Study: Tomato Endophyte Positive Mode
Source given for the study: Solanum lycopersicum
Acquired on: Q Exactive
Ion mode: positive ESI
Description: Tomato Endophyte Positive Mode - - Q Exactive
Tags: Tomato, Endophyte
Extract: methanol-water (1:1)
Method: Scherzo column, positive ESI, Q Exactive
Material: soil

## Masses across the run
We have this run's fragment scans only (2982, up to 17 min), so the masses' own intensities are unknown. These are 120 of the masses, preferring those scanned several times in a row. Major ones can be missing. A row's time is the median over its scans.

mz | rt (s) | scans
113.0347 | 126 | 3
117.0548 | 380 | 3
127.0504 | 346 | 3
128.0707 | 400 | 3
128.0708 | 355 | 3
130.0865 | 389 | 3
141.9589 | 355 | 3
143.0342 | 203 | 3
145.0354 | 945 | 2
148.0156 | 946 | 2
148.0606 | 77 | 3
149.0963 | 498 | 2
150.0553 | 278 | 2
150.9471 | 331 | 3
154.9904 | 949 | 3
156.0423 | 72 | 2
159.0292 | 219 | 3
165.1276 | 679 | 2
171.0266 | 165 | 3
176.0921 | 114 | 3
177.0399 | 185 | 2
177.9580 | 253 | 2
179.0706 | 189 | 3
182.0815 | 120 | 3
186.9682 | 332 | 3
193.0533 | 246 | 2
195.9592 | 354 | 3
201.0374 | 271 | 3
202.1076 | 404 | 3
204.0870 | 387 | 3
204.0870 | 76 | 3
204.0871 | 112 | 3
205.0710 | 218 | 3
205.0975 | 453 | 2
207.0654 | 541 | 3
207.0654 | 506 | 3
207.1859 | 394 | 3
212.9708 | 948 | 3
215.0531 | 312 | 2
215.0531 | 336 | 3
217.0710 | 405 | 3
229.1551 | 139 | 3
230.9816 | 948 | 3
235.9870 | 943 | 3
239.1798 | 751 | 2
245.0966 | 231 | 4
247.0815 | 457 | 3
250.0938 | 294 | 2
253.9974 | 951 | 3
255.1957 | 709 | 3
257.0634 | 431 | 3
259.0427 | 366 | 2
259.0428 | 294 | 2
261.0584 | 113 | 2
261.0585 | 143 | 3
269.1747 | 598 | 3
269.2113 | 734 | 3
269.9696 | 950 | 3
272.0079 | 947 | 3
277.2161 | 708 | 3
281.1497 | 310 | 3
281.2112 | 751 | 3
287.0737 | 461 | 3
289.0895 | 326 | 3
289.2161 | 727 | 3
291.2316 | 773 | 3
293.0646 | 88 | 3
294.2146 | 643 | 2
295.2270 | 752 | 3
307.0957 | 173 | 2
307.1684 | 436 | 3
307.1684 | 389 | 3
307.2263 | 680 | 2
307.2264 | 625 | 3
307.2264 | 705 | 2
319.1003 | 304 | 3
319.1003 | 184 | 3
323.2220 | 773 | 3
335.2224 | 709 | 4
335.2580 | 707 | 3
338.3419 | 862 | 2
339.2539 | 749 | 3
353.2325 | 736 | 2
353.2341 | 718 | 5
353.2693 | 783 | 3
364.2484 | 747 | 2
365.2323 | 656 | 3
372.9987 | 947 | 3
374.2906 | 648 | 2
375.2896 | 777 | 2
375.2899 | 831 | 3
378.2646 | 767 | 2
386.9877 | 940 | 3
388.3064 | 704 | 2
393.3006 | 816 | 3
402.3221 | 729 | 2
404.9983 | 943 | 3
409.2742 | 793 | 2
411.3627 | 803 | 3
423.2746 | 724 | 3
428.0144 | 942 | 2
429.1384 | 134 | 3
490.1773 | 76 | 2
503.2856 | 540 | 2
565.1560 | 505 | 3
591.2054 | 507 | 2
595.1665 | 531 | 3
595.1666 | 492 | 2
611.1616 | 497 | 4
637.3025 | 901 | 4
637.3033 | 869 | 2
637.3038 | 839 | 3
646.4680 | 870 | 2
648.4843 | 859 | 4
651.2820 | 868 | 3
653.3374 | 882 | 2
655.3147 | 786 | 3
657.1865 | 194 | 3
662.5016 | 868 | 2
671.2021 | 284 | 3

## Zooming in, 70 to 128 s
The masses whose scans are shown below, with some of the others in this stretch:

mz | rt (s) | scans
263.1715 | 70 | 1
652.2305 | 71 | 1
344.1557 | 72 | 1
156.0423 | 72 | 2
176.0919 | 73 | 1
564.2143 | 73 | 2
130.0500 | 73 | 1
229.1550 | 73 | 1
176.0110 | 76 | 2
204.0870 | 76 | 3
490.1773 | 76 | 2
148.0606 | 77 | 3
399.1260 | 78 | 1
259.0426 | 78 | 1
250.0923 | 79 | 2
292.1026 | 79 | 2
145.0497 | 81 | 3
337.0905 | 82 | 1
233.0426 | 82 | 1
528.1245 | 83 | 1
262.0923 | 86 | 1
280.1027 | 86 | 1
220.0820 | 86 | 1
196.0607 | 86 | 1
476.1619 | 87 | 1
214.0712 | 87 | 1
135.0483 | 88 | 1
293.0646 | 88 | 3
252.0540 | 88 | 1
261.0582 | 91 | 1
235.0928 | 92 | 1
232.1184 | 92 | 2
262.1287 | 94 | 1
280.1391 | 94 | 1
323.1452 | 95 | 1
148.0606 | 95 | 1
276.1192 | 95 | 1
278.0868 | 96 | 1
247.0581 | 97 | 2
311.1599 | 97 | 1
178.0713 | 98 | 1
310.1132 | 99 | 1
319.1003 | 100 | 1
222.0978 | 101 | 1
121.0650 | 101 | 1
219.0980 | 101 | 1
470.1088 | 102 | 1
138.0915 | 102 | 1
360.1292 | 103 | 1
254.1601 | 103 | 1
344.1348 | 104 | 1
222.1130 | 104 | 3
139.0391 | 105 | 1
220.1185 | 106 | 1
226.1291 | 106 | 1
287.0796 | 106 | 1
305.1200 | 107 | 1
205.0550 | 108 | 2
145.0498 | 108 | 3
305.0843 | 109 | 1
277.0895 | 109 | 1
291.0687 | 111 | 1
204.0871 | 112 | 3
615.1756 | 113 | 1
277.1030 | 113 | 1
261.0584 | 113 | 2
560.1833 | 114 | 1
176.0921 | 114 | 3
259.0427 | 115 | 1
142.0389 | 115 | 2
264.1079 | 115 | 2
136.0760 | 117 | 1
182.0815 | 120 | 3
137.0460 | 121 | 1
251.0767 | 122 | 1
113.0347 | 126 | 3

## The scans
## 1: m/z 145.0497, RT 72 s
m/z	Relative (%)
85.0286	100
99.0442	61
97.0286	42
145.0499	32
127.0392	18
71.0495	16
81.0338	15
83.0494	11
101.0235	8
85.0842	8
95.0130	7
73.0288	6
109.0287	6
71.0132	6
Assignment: Ion formula C6H9O4+; adduct and structure open.
Fragment ions:
m/z 71.0132 C3H3O2+ loss of C3H6O2
m/z 71.0495 C4H7O+ loss of C2H2O3
m/z 73.0288 C3H5O2+ loss of C3H4O2
m/z 81.0338 C5H5O+ loss of CH2O2 + H2O
m/z 83.0494 C5H7O+ loss of CH2O3
m/z 85.0286 C4H5O2+ loss of C2H4O2
m/z 95.0130 C5H3O2+
m/z 97.0286 C5H5O2+ loss of CH4O2
m/z 99.0442 C5H7O2+ loss of CH2O2
m/z 101.0235 C4H5O3+ loss of C2H4O
m/z 109.0287 C6H5O2+ loss of 2 H2O
m/z 127.0392 C6H7O3+ loss of H2O
m/z 145.0499 precursor

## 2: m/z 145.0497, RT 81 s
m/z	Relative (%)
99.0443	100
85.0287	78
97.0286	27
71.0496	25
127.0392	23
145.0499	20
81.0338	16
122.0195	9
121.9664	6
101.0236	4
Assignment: Ion formula C6H9O4+; adduct and structure open.
Fragment ions:
m/z 71.0496 C4H7O+ loss of C2H2O3
m/z 81.0338 C5H5O+ loss of CH2O2 + H2O
m/z 85.0287 C4H5O2+ loss of C2H4O2
m/z 97.0286 C5H5O2+ loss of CH4O2
m/z 99.0443 C5H7O2+ loss of CH2O2
m/z 101.0236 C4H5O3+ loss of C2H4O
m/z 127.0392 C6H7O3+ loss of H2O
m/z 145.0499 precursor

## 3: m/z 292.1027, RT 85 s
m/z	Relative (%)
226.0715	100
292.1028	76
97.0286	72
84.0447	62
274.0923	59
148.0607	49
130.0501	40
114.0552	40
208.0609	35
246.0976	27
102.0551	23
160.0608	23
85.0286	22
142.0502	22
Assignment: Ion formula C11H18NO8+; adduct and structure open. Class: Carboxylic acids and derivatives.
Fragment ions:
m/z 84.0447 C4H6NO+
m/z 85.0286 C4H5O2+
m/z 97.0286 C5H5O2+
m/z 102.0551 C4H8NO2+
m/z 114.0552 C5H8NO2+
m/z 130.0501 C5H8NO3+
m/z 142.0502 C6H8NO3+
m/z 148.0607 C5H10NO4+
m/z 160.0608 C6H10NO4+
m/z 208.0609 C10H10NO4+
m/z 226.0715 C10H12NO5+
m/z 246.0976 C10H16NO6+ loss of CH2O2
m/z 274.0923 C11H16NO7+ loss of H2O
m/z 292.1028 precursor

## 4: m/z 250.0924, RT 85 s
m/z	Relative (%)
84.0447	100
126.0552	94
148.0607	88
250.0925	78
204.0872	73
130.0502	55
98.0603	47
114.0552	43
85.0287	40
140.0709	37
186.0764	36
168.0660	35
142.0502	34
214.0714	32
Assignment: Likely formula C9H15NO7 ([M+H]+, ion C9H16NO7+). Class: Carboxylic acids and derivatives.
Candidates for C9H15NO7 [M+H]+, with the chance of each:
O=C(O)CCC(NCCC(O)C(=O)O)C(=O)O (in silico): 15%
CC(N=CC1(O)OCC(O)C(O)C1O)C(=O)O: 3%
O=C(O)CCC(NCC(O)CC(=O)O)C(=O)O (in silico): 3%
none of these: 79%
Fragment ions:
m/z 84.0447 C4H6NO+
m/z 85.0287 C4H5O2+
m/z 98.0603 C5H8NO+
m/z 114.0552 C5H8NO2+
m/z 126.0552 C6H8NO2+
m/z 130.0502 C5H8NO3+
m/z 140.0709 C7H10NO2+
m/z 142.0502 C6H8NO3+
m/z 148.0607 C5H10NO4+
m/z 168.0660 C8H10NO3+
m/z 186.0764 C8H12NO4+ loss of CH2O2 + H2O
m/z 204.0872 C8H14NO5+ loss of CH2O2
m/z 214.0714 C9H12NO5+ loss of 2 H2O
m/z 250.0925 precursor

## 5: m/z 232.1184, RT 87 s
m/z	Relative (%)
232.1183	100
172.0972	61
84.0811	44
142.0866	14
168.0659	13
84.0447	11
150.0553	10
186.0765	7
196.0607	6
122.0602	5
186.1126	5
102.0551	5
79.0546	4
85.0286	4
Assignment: Likely formula C10H17NO5 ([M+H]+, ion C10H18NO5+).
Fragment ions:
m/z 79.0546 C6H7+
m/z 84.0447 C4H6NO+
m/z 84.0811 C5H10N+
m/z 85.0286 C4H5O2+
m/z 102.0551 C4H8NO2+
m/z 122.0602 C7H8NO+
m/z 142.0866 C7H12NO2+ loss of C3H6O3
m/z 150.0553 C8H8NO2+
m/z 168.0659 C8H10NO3+
m/z 172.0972 C8H14NO3+ loss of C2H4O2
m/z 186.0765 C8H12NO4+ loss of C2H6O
m/z 186.1126 C9H16NO3+ loss of CH2O2
m/z 232.1183 precursor

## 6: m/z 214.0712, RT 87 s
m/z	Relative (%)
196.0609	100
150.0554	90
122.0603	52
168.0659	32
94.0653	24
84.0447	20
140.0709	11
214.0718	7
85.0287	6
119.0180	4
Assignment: Ion formula C9H12NO5+; adduct and structure open. Class: Carboxylic acids and derivatives.
Fragment ions:
m/z 84.0447 C4H6NO+
m/z 85.0287 C4H5O2+
m/z 94.0653 C6H8N+
m/z 122.0603 C7H8NO+ loss of C2H4O4
m/z 140.0709 C7H10NO2+ loss of C2H2O3
m/z 150.0554 C8H8NO2+ loss of CH2O2 + H2O
m/z 168.0659 C8H10NO3+ loss of CH2O2
m/z 196.0609 C9H10NO4+ loss of H2O
m/z 214.0718 precursor

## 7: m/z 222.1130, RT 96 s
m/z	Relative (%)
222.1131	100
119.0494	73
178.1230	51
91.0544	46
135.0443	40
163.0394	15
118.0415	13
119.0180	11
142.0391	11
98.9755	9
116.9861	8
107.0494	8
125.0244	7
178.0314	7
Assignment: Ion formula C12H16NO3+; adduct and structure open.
Fragment ions:
m/z 91.0544 C7H7+
m/z 107.0494 C7H7O+
m/z 118.0415 C8H6O+•
m/z 119.0494 C8H7O+
m/z 125.0244 C6H5O3+ loss of C6H11N
m/z 135.0443 C8H7O2+ loss of C4H9NO
m/z 163.0394 C9H7O3+ loss of C3H9N
m/z 178.1230 C11H16NO+ loss of CO2
m/z 222.1131 precursor

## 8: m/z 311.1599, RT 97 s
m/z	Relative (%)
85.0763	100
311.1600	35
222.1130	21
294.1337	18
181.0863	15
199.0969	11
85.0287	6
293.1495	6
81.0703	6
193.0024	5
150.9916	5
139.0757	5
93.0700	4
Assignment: Best ion formula, uncertain: C15H23N2O5+.
Fragment ions:
m/z 81.0703 C6H9+
m/z 85.0287 C4H5O2+
m/z 85.0763 C4H9N2+
m/z 93.0700 C7H9+
m/z 139.0757 C8H11O2+
m/z 181.0863 C10H13O3+
m/z 199.0969 C10H15O4+
m/z 222.1130 C12H16NO3+ loss of C3H7NO2
m/z 293.1495 C15H21N2O4+ loss of H2O
m/z 294.1337 C15H20NO5+ loss of NH3
m/z 311.1600 precursor

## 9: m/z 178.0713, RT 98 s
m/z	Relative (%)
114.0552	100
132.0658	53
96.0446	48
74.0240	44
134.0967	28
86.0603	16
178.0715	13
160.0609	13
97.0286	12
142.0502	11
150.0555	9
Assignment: Ion formula C6H12NO5+; adduct and structure open. Class: Carboxylic acids and derivatives.
Fragment ions:
m/z 74.0240 C2H4NO2+
m/z 86.0603 C4H8NO+ loss of C2H4O4
m/z 96.0446 C5H6NO+
m/z 97.0286 C5H5O2+
m/z 114.0552 C5H8NO2+ loss of CH2O2 + H2O
m/z 132.0658 C5H10NO3+ loss of CH2O2
m/z 142.0502 C6H8NO3+ loss of 2 H2O
m/z 160.0609 C6H10NO4+ loss of H2O
m/z 178.0715 precursor

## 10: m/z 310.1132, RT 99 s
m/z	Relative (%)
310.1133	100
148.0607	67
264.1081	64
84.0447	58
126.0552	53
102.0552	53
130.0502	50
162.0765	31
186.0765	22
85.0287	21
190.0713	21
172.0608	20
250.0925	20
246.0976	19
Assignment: Likely formula C11H19NO9 ([M+H]+, ion C11H20NO9+). Class: Carboxylic acids and derivatives.
Candidates for C11H19NO9 [M+H]+, with the chance of each:
O=CC(NC(CCC(=O)O)C(=O)O)C(O)C(O)C(O)CO: 11%
none of these: 89%
Fragment ions:
m/z 84.0447 C4H6NO+
m/z 85.0287 C4H5O2+
m/z 102.0552 C4H8NO2+
m/z 126.0552 C6H8NO2+
m/z 130.0502 C5H8NO3+
m/z 148.0607 C5H10NO4+
m/z 162.0765 C6H12NO4+
m/z 172.0608 C7H10NO4+
m/z 186.0765 C8H12NO4+
m/z 190.0713 C7H12NO5+
m/z 246.0976 C10H16NO6+ loss of CH2O2 + H2O
m/z 250.0925 C9H16NO7+ loss of C2H4O2
m/z 264.1081 C10H18NO7+ loss of CH2O2
m/z 310.1133 precursor

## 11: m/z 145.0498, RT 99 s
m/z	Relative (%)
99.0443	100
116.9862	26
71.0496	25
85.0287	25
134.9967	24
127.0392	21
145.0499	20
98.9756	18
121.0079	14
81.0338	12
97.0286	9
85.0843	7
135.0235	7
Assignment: Ion formula C6H9O4+; adduct and structure open.
Fragment ions:
m/z 71.0496 C4H7O+ loss of C2H2O3
m/z 81.0338 C5H5O+ loss of CH2O2 + H2O
m/z 85.0287 C4H5O2+ loss of C2H4O2
m/z 97.0286 C5H5O2+ loss of CH4O2
m/z 99.0443 C5H7O2+ loss of CH2O2
m/z 127.0392 C6H7O3+ loss of H2O
m/z 145.0499 precursor

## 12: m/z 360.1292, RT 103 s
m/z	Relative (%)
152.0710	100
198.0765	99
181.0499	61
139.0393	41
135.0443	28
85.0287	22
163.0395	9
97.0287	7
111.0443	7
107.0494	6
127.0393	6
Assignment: Ion formula C15H22NO9+; adduct and structure open. Class: Carboxylic acids and derivatives.
Fragment ions:
m/z 85.0287 C4H5O2+
m/z 97.0287 C5H5O2+
m/z 107.0494 C7H7O+
m/z 111.0443 C6H7O2+
m/z 127.0393 C6H7O3+
m/z 135.0443 C8H7O2+
m/z 139.0393 C7H7O3+
m/z 152.0710 C8H10NO2+
m/z 163.0395 C9H7O3+
m/z 181.0499 C9H9O4+
m/z 198.0765 C9H12NO4+

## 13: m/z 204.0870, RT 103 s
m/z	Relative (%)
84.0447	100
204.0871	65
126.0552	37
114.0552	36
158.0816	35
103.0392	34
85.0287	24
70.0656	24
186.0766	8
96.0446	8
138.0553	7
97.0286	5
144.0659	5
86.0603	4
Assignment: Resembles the [M+H-H2O]+ spectrum of Glucosamine (NC1C(O)OC(CO)C(O)C1O, m/z 162.0761); the precursor differs by +C2H2O. 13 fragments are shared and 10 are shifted. That gives C8H14NO5+. The scaffold is a hypothesis.
Fragment ions:
m/z 70.0656 C4H8N+
m/z 84.0447 C4H6NO+
m/z 85.0287 C4H5O2+
m/z 86.0603 C4H8NO+
m/z 96.0446 C5H6NO+
m/z 97.0286 C5H5O2+
m/z 103.0392 C4H7O3+
m/z 114.0552 C5H8NO2+ loss of C3H6O3
m/z 126.0552 C6H8NO2+ loss of C2H6O3
m/z 138.0553 C7H8NO2+
m/z 144.0659 C6H10NO3+ loss of C2H4O2
m/z 158.0816 C7H12NO3+ loss of CH2O2
m/z 186.0766 C8H12NO4+ loss of H2O
m/z 204.0871 precursor

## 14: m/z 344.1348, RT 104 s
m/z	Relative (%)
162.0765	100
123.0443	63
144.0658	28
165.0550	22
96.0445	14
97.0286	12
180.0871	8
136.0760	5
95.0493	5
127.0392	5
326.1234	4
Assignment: Ion formula C15H22NO8+; adduct and structure open.
Fragment ions:
m/z 95.0493 C6H7O+
m/z 96.0445 C5H6NO+
m/z 97.0286 C5H5O2+
m/z 123.0443 C7H7O2+
m/z 127.0392 C6H7O3+
m/z 136.0760 C8H10NO+
m/z 144.0658 C6H10NO3+
m/z 162.0765 C6H12NO4+
m/z 165.0550 C9H9O3+
m/z 180.0871 C6H14NO5+
m/z 326.1234 C15H20NO7+ loss of H2O

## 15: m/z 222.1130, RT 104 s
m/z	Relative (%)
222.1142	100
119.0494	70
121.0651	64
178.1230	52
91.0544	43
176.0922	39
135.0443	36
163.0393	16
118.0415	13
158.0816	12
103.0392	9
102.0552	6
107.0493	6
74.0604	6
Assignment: Ion formula C12H16NO3+; adduct and structure open.
Fragment ions:
m/z 74.0604 C3H8NO+
m/z 91.0544 C7H7+
m/z 102.0552 C4H8NO2+
m/z 103.0392 C4H7O3+
m/z 107.0493 C7H7O+
m/z 118.0415 C8H6O+•
m/z 119.0494 C8H7O+
m/z 121.0651 C8H9O+
m/z 135.0443 C8H7O2+ loss of C4H9NO
m/z 158.0816 C7H12NO3+ loss of C5H4
m/z 163.0393 C9H7O3+ loss of C3H9N
m/z 178.1230 C11H16NO+ loss of CO2
m/z 222.1142 precursor

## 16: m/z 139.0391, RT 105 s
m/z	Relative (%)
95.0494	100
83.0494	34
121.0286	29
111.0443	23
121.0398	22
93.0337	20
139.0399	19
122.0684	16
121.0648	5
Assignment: Ion formula C7H7O3+; adduct and structure open.
Fragment ions:
m/z 83.0494 C5H7O+ loss of C2O2
m/z 93.0337 C6H5O+ loss of CH2O2
m/z 95.0494 C6H7O+ loss of CO2
m/z 111.0443 C6H7O2+ loss of CO
m/z 121.0286 C7H5O2+ loss of H2O
m/z 139.0399 precursor

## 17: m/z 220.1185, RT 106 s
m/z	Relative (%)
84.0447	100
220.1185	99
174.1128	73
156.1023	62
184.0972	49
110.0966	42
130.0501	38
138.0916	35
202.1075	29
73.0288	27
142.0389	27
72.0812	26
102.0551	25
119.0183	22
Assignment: Likely formula C9H17NO5 ([M+H]+, ion C9H18NO5+). Class: Carboxylic acids and derivatives.
Candidates for C9H17NO5 [M+H]+, with the chance of each:
2-(2-hydroxybutylamino)pentanedioic acid, CCC(O)CNC(CCC(=O)O)C(=O)O: 16%
CC(O)C(C)NC(CCC(=O)O)C(=O)O (in silico): 7%
none of these: 77%
Fragment ions:
m/z 72.0812 C4H10N+
m/z 73.0288 C3H5O2+
m/z 84.0447 C4H6NO+
m/z 102.0551 C4H8NO2+
m/z 110.0966 C7H12N+
m/z 130.0501 C5H8NO3+ loss of C4H10O2
m/z 138.0916 C8H12NO+
m/z 156.1023 C8H14NO2+ loss of CH2O2 + H2O
m/z 174.1128 C8H16NO3+ loss of CH2O2
m/z 184.0972 C9H14NO3+ loss of 2 H2O
m/z 202.1075 C9H16NO4+ loss of H2O
m/z 220.1185 precursor

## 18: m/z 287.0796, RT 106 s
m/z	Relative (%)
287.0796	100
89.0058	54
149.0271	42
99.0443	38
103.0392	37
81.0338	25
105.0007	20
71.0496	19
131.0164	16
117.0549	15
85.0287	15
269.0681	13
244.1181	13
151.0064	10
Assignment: Likely formula C9H18O8S ([M+H]+, ion C9H19O8S+).
Candidates for C9H18O8S [M+H]+, with the chance of each:
O=C(O)C(O)CCS(=O)CC(O)C(O)C(O)CO (in silico): 13%
none of these: 87%
Fragment ions:
m/z 71.0496 C4H7O+
m/z 81.0338 C5H5O+
m/z 85.0287 C4H5O2+
m/z 89.0058 C3H5OS+
m/z 99.0443 C5H7O2+
m/z 103.0392 C4H7O3+
m/z 105.0007 C3H5O2S+
m/z 117.0549 C5H9O3+
m/z 131.0164 C5H7O2S+
m/z 149.0271 C5H9O3S+
m/z 151.0064 C4H7O4S+
m/z 269.0681 C9H17O7S+ loss of H2O
m/z 287.0796 precursor

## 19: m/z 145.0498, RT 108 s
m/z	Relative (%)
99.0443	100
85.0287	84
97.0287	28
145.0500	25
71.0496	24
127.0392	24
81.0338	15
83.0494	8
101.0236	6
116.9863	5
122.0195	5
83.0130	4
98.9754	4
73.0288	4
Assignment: Ion formula C6H9O4+; adduct and structure open.
Fragment ions:
m/z 71.0496 C4H7O+ loss of C2H2O3
m/z 73.0288 C3H5O2+ loss of C3H4O2
m/z 81.0338 C5H5O+ loss of CH2O2 + H2O
m/z 83.0130 C4H3O2+ loss of C2H6O2
m/z 83.0494 C5H7O+ loss of CH2O3
m/z 85.0287 C4H5O2+ loss of C2H4O2
m/z 97.0287 C5H5O2+ loss of CH4O2
m/z 99.0443 C5H7O2+ loss of CH2O2
m/z 101.0236 C4H5O3+ loss of C2H4O
m/z 127.0392 C6H7O3+ loss of H2O
m/z 145.0500 precursor

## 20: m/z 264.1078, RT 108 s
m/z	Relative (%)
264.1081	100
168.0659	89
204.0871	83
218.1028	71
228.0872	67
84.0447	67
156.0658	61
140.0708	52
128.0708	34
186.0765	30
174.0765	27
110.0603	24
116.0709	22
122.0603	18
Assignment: Likely formula C10H17NO7 ([M+H]+, ion C10H18NO7+). Class: Carboxylic acids and derivatives.
Candidates for C10H17NO7 [M+H]+, with the chance of each:
CC(O)C(NC(CCCC(=O)O)C(=O)O)C(=O)O: 27%
none of these: 73%
Fragment ions:
m/z 84.0447 C4H6NO+
m/z 110.0603 C6H8NO+
m/z 116.0709 C5H10NO2+
m/z 122.0603 C7H8NO+
m/z 128.0708 C6H10NO2+
m/z 140.0708 C7H10NO2+
m/z 156.0658 C7H10NO3+
m/z 168.0659 C8H10NO3+
m/z 174.0765 C7H12NO4+ loss of C3H6O3
m/z 186.0765 C8H12NO4+ loss of C2H6O3
m/z 204.0871 C8H14NO5+ loss of C2H4O2
m/z 218.1028 C9H16NO5+ loss of CH2O2
m/z 228.0872 C10H14NO5+ loss of 2 H2O
m/z 264.1081 precursor

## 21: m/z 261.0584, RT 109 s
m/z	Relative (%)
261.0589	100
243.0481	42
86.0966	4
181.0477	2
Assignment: Likely formula C8H14O8 ([M+Na]+, ion C8H14NaO8+).
Fragment ions:
m/z 181.0477 C7H10NaO4+ loss of CH4O4
m/z 243.0481 C8H12NaO7+ loss of H2O
m/z 261.0589 precursor

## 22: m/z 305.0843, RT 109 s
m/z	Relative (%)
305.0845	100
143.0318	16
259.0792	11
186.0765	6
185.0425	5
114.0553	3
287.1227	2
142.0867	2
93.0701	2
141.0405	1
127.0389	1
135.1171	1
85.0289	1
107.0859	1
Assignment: Likely formula C10H18O9 ([M+Na]+, ion C10H18NaO9+).
Candidates for C10H18O9 [M+Na]+, with the chance of each:
O=C(O)C(O)CCOC1OC(CO)C(O)C(O)C1O (in silico): 13%
CC(O)(COC1OC(CO)C(O)C(O)C1O)C(=O)O: 4%
none of these: 83%
Fragment ions:
m/z 85.0289 C4H5O2+
m/z 93.0701 C7H9+
m/z 107.0859 C8H11+
m/z 127.0389 C6H7O3+
m/z 141.0405 C3H9O6+
m/z 143.0318 C4H8NaO4+
m/z 185.0425 C6H10NaO5+
m/z 259.0792 C9H16NaO7+ loss of CH2O2
m/z 305.0845 precursor

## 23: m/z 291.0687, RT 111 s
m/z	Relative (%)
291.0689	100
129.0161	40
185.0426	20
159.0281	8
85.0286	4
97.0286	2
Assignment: Likely formula C9H16O9 ([M+Na]+, ion C9H16NaO9+).
Candidates for C9H16O9 [M+Na]+, with the chance of each:
2-(beta-mannosyl)-glyceric acid, O=C(O)C(CO)OC1OC(CO)C(O)C(O)C1O: 16%
beta-mannosylglycerate, O=C(OC1OC(CO)C(O)C(O)C1O)C(O)CO: 4%
none of these: 80%
Fragment ions:
m/z 85.0286 C4H5O2+
m/z 97.0286 C5H5O2+
m/z 129.0161 C3H6NaO4+
m/z 159.0281 C6H7O5+
m/z 185.0426 C6H10NaO5+
m/z 291.0689 precursor

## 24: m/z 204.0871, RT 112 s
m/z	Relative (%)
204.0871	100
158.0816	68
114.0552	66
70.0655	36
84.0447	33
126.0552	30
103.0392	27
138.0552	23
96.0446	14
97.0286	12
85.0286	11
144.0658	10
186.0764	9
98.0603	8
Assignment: Ion formula C8H14NO5+; adduct and structure open. Class: Carboxylic acids and derivatives.
Fragment ions:
m/z 70.0655 C4H8N+
m/z 84.0447 C4H6NO+
m/z 85.0286 C4H5O2+
m/z 96.0446 C5H6NO+
m/z 97.0286 C5H5O2+
m/z 98.0603 C5H8NO+
m/z 103.0392 C4H7O3+
m/z 114.0552 C5H8NO2+ loss of C3H6O3
m/z 126.0552 C6H8NO2+ loss of C2H6O3
m/z 138.0552 C7H8NO2+
m/z 144.0658 C6H10NO3+ loss of C2H4O2
m/z 158.0816 C7H12NO3+ loss of CH2O2
m/z 186.0764 C8H12NO4+ loss of H2O
m/z 204.0871 precursor

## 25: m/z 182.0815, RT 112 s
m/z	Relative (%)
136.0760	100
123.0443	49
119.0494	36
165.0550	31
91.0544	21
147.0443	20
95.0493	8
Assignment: Ion formula C9H12NO3+; adduct and structure open. Class: Carboxylic acids and derivatives.
Fragment ions:
m/z 91.0544 C7H7+ loss of C2H5NO3
m/z 95.0493 C6H7O+ loss of C3H5NO2
m/z 119.0494 C8H7O+ loss of CH5NO2
m/z 123.0443 C7H7O2+ loss of C2H5NO
m/z 136.0760 C8H10NO+ loss of CH2O2
m/z 147.0443 C9H7O2+ loss of H2O + NH3
m/z 165.0550 C9H9O3+ loss of NH3

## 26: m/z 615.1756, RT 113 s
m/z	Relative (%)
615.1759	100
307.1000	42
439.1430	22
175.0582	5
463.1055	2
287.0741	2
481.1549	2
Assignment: Likely formula C21H36O19 ([M+Na]+, ion C21H36NaO19+).
Fragment ions:
m/z 175.0582 C5H12NaO5+
m/z 287.0741 C10H16NaO8+
m/z 307.1000 C10H20NaO9+
m/z 439.1430 C15H28NaO13+
m/z 463.1055 C16H24NaO14+
m/z 615.1759 precursor

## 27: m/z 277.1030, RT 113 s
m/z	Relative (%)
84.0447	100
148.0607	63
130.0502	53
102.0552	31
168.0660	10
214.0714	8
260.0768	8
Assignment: Neutral formula C10H16N2O7 ([M+H]+); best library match .gamma.-Glutamyl-L-glutamic Acid, SMILES NC(CCC(=O)NC(CCC(=O)O)C(=O)O)C(=O)O. Regioisomers cannot be ruled out by MS2. (Carboxylic acids and derivatives).
Fragment ions:
m/z 84.0447 C4H6NO+
m/z 102.0552 C4H8NO2+ (*CCC(N)C(=O)O)
m/z 130.0502 C5H8NO3+ (*C(=O)CCC(N)C(=O)O)
m/z 148.0607 C5H10NO4+ (*NC(CCC(=O)O)C(=O)O)
m/z 168.0660 C8H10NO3+
m/z 214.0714 C9H12NO5+ loss of CH5NO2
m/z 260.0768 C10H14NO7+ loss of NH3

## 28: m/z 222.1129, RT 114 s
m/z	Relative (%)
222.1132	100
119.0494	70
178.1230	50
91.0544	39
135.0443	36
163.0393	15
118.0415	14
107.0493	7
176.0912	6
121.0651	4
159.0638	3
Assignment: Ion formula C12H16NO3+; adduct and structure open.
Fragment ions:
m/z 91.0544 C7H7+
m/z 107.0493 C7H7O+
m/z 118.0415 C8H6O+•
m/z 119.0494 C8H7O+
m/z 121.0651 C8H9O+
m/z 135.0443 C8H7O2+ loss of C4H9NO
m/z 163.0393 C9H7O3+ loss of C3H9N
m/z 178.1230 C11H16NO+ loss of CO2
m/z 222.1132 precursor

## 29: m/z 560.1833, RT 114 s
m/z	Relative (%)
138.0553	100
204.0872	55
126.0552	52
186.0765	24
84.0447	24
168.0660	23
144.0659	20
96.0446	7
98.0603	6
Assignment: Ion formula C20H34NO17+; adduct and structure open. Class: Organooxygen compounds.
Fragment ions:
m/z 84.0447 C4H6NO+
m/z 96.0446 C5H6NO+
m/z 98.0603 C5H8NO+
m/z 126.0552 C6H8NO2+
m/z 138.0553 C7H8NO2+
m/z 144.0659 C6H10NO3+
m/z 168.0660 C8H10NO3+
m/z 186.0765 C8H12NO4+
m/z 204.0872 C8H14NO5+

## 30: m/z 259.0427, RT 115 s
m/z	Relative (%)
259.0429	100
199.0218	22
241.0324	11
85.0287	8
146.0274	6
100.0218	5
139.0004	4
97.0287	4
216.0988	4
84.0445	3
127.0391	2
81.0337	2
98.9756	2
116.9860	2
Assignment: Likely formula C8H12O8 ([M+Na]+, ion C8H12NaO8+).
Fragment ions:
m/z 81.0337 C5H5O+
m/z 85.0287 C4H5O2+
m/z 97.0287 C5H5O2+
m/z 127.0391 C6H7O3+
m/z 139.0004 C4H4NaO4+
m/z 199.0218 C6H8NaO6+ loss of C2H4O2
m/z 241.0324 C8H10NaO7+ loss of H2O
m/z 259.0429 precursor

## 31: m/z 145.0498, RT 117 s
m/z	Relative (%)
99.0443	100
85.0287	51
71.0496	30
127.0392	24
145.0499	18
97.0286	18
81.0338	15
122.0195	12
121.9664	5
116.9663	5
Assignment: Ion formula C6H9O4+; adduct and structure open.
Fragment ions:
m/z 71.0496 C4H7O+ loss of C2H2O3
m/z 81.0338 C5H5O+ loss of CH2O2 + H2O
m/z 85.0287 C4H5O2+ loss of C2H4O2
m/z 97.0286 C5H5O2+ loss of CH4O2
m/z 99.0443 C5H7O2+ loss of CH2O2
m/z 127.0392 C6H7O3+ loss of H2O
m/z 145.0499 precursor

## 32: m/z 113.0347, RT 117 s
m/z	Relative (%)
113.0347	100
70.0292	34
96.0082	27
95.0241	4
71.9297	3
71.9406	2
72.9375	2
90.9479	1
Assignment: Uracil, C4H4N2O2, [M+H]+, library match (level 2). SMILES O=c1cc[nH]c(=O)[nH]1. (Organoheterocyclic compounds / Diazines).
Fragment ions:
m/z 70.0292 C3H4NO+ loss of HNCO
m/z 95.0241 C4H3N2O+ loss of H2O
m/z 96.0082 C4H2NO2+ loss of NH3
m/z 113.0347 precursor

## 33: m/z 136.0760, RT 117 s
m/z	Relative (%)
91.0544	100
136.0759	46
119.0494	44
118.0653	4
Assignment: Ion formula C8H10NO+; adduct and structure open. May be an in-source fragment.
Fragment ions:
m/z 91.0544 C7H7+ loss of CH3NO
m/z 118.0653 C8H8N+ loss of H2O
m/z 119.0494 C8H7O+ loss of NH3
m/z 136.0759 precursor

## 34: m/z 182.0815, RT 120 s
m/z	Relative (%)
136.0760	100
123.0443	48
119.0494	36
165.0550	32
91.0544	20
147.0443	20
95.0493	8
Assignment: C9H11NO3, seen as [M+H]+. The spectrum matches Tyrosine, NC(Cc1ccc(O)cc1)C(=O)O (MSI level 2). Belongs to Carboxylic acids and derivatives.
Fragment ions:
m/z 91.0544 C7H7+ loss of C2H5NO3
m/z 95.0493 C6H7O+ loss of C3H5NO2
m/z 119.0494 C8H7O+ loss of CH5NO2
m/z 123.0443 C7H7O2+ loss of C2H5NO
m/z 136.0760 C8H10NO+ loss of CH2O2
m/z 147.0443 C9H7O2+ loss of H2O + NH3
m/z 165.0550 C9H9O3+ loss of NH3

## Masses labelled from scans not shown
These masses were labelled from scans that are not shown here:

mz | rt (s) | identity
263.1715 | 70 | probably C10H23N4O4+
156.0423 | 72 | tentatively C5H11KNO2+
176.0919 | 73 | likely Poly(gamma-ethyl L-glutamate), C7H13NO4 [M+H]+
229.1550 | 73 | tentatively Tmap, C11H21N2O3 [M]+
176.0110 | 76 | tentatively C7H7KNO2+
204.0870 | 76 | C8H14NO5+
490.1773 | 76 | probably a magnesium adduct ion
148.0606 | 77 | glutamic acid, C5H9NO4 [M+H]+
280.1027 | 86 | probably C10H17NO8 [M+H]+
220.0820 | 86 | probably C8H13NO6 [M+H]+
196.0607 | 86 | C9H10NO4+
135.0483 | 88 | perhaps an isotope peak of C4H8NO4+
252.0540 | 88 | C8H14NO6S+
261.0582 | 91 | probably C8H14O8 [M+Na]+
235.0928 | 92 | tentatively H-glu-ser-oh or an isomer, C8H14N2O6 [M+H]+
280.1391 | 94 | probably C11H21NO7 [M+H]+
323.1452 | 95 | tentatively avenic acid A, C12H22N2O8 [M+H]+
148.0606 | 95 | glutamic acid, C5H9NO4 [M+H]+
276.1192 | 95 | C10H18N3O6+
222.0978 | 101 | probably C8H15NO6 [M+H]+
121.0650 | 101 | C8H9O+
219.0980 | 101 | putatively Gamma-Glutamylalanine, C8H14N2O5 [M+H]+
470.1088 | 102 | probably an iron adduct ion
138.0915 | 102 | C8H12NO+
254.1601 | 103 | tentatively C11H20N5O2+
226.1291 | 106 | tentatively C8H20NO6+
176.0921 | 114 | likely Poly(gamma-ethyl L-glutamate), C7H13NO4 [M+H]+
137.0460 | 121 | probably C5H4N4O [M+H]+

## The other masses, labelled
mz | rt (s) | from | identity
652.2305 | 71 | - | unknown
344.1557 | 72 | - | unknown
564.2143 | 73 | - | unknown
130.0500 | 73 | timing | probably [M+H-H2O]+ of the molecule that gives 148.0606 (glutamic acid)
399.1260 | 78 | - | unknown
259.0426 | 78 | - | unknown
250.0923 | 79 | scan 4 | probably C9H15NO7 [M+H]+
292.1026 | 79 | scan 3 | C11H18NO8+
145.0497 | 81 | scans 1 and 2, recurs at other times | C6H9O4+ (perhaps background, or a peak's tail)
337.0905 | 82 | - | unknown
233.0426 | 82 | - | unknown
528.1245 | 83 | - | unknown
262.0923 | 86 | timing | probably [M+H-H2O]+ of the molecule that gives 280.1027 (C10H17NO8)
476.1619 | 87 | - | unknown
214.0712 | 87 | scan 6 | C9H12NO5+
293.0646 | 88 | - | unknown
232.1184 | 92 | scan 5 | probably C10H17NO5 [M+H]+
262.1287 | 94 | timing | probably [M+H-H2O]+ of the molecule that gives 280.1391 (C11H21NO7)
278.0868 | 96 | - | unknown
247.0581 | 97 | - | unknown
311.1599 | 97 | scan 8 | tentatively C15H23N2O5+
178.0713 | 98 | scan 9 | C6H12NO5+
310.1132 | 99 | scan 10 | probably C11H19NO9 [M+H]+
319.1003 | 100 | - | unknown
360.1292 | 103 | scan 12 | C15H22NO9+
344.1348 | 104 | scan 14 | C15H22NO8+
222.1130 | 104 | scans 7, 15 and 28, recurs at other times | C12H16NO3+ (perhaps background, or a peak's tail)
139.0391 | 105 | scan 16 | C7H7O3+
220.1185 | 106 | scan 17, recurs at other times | probably C9H17NO5 [M+H]+ (perhaps background, or a peak's tail)
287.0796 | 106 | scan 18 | probably C9H18O8S [M+H]+
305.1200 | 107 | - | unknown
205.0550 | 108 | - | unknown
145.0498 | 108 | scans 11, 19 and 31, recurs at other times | C6H9O4+ (perhaps background, or a peak's tail)
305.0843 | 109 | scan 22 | probably C10H18O9 [M+Na]+
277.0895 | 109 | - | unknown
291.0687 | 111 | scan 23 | probably C9H16O9 [M+Na]+
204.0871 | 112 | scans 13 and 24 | C8H14NO5+
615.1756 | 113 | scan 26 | probably C21H36O19 [M+Na]+
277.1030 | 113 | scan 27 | putatively .gamma.-Glutamyl-L-glutamic Acid, C10H16N2O7 [M+H]+
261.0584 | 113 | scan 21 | probably C8H14O8 [M+Na]+
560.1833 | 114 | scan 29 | C20H34NO17+
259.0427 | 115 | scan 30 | probably C8H12O8 [M+Na]+
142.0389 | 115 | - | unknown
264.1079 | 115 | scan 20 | probably C10H17NO7 [M+H]+
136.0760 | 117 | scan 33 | C8H10NO+
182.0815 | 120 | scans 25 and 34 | putatively Tyrosine, C9H11NO3 [M+H]+
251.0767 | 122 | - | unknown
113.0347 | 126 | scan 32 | putatively Uracil, C4H4N2O2 [M+H]+

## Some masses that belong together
- At 77 s, 2 masses probably come from one molecule, glutamic acid (C5H9NO4): 148.0606 [M+H]+ and 130.0500 [M+H-H2O]+.
- At 86 s, 2 masses probably come from one molecule, C10H17NO8: 280.1027 [M+H]+ and 262.0923 [M+H-H2O]+.
- At 94 s, 2 masses probably come from one molecule, C11H21NO7: 280.1391 [M+H]+ and 262.1287 [M+H-H2O]+.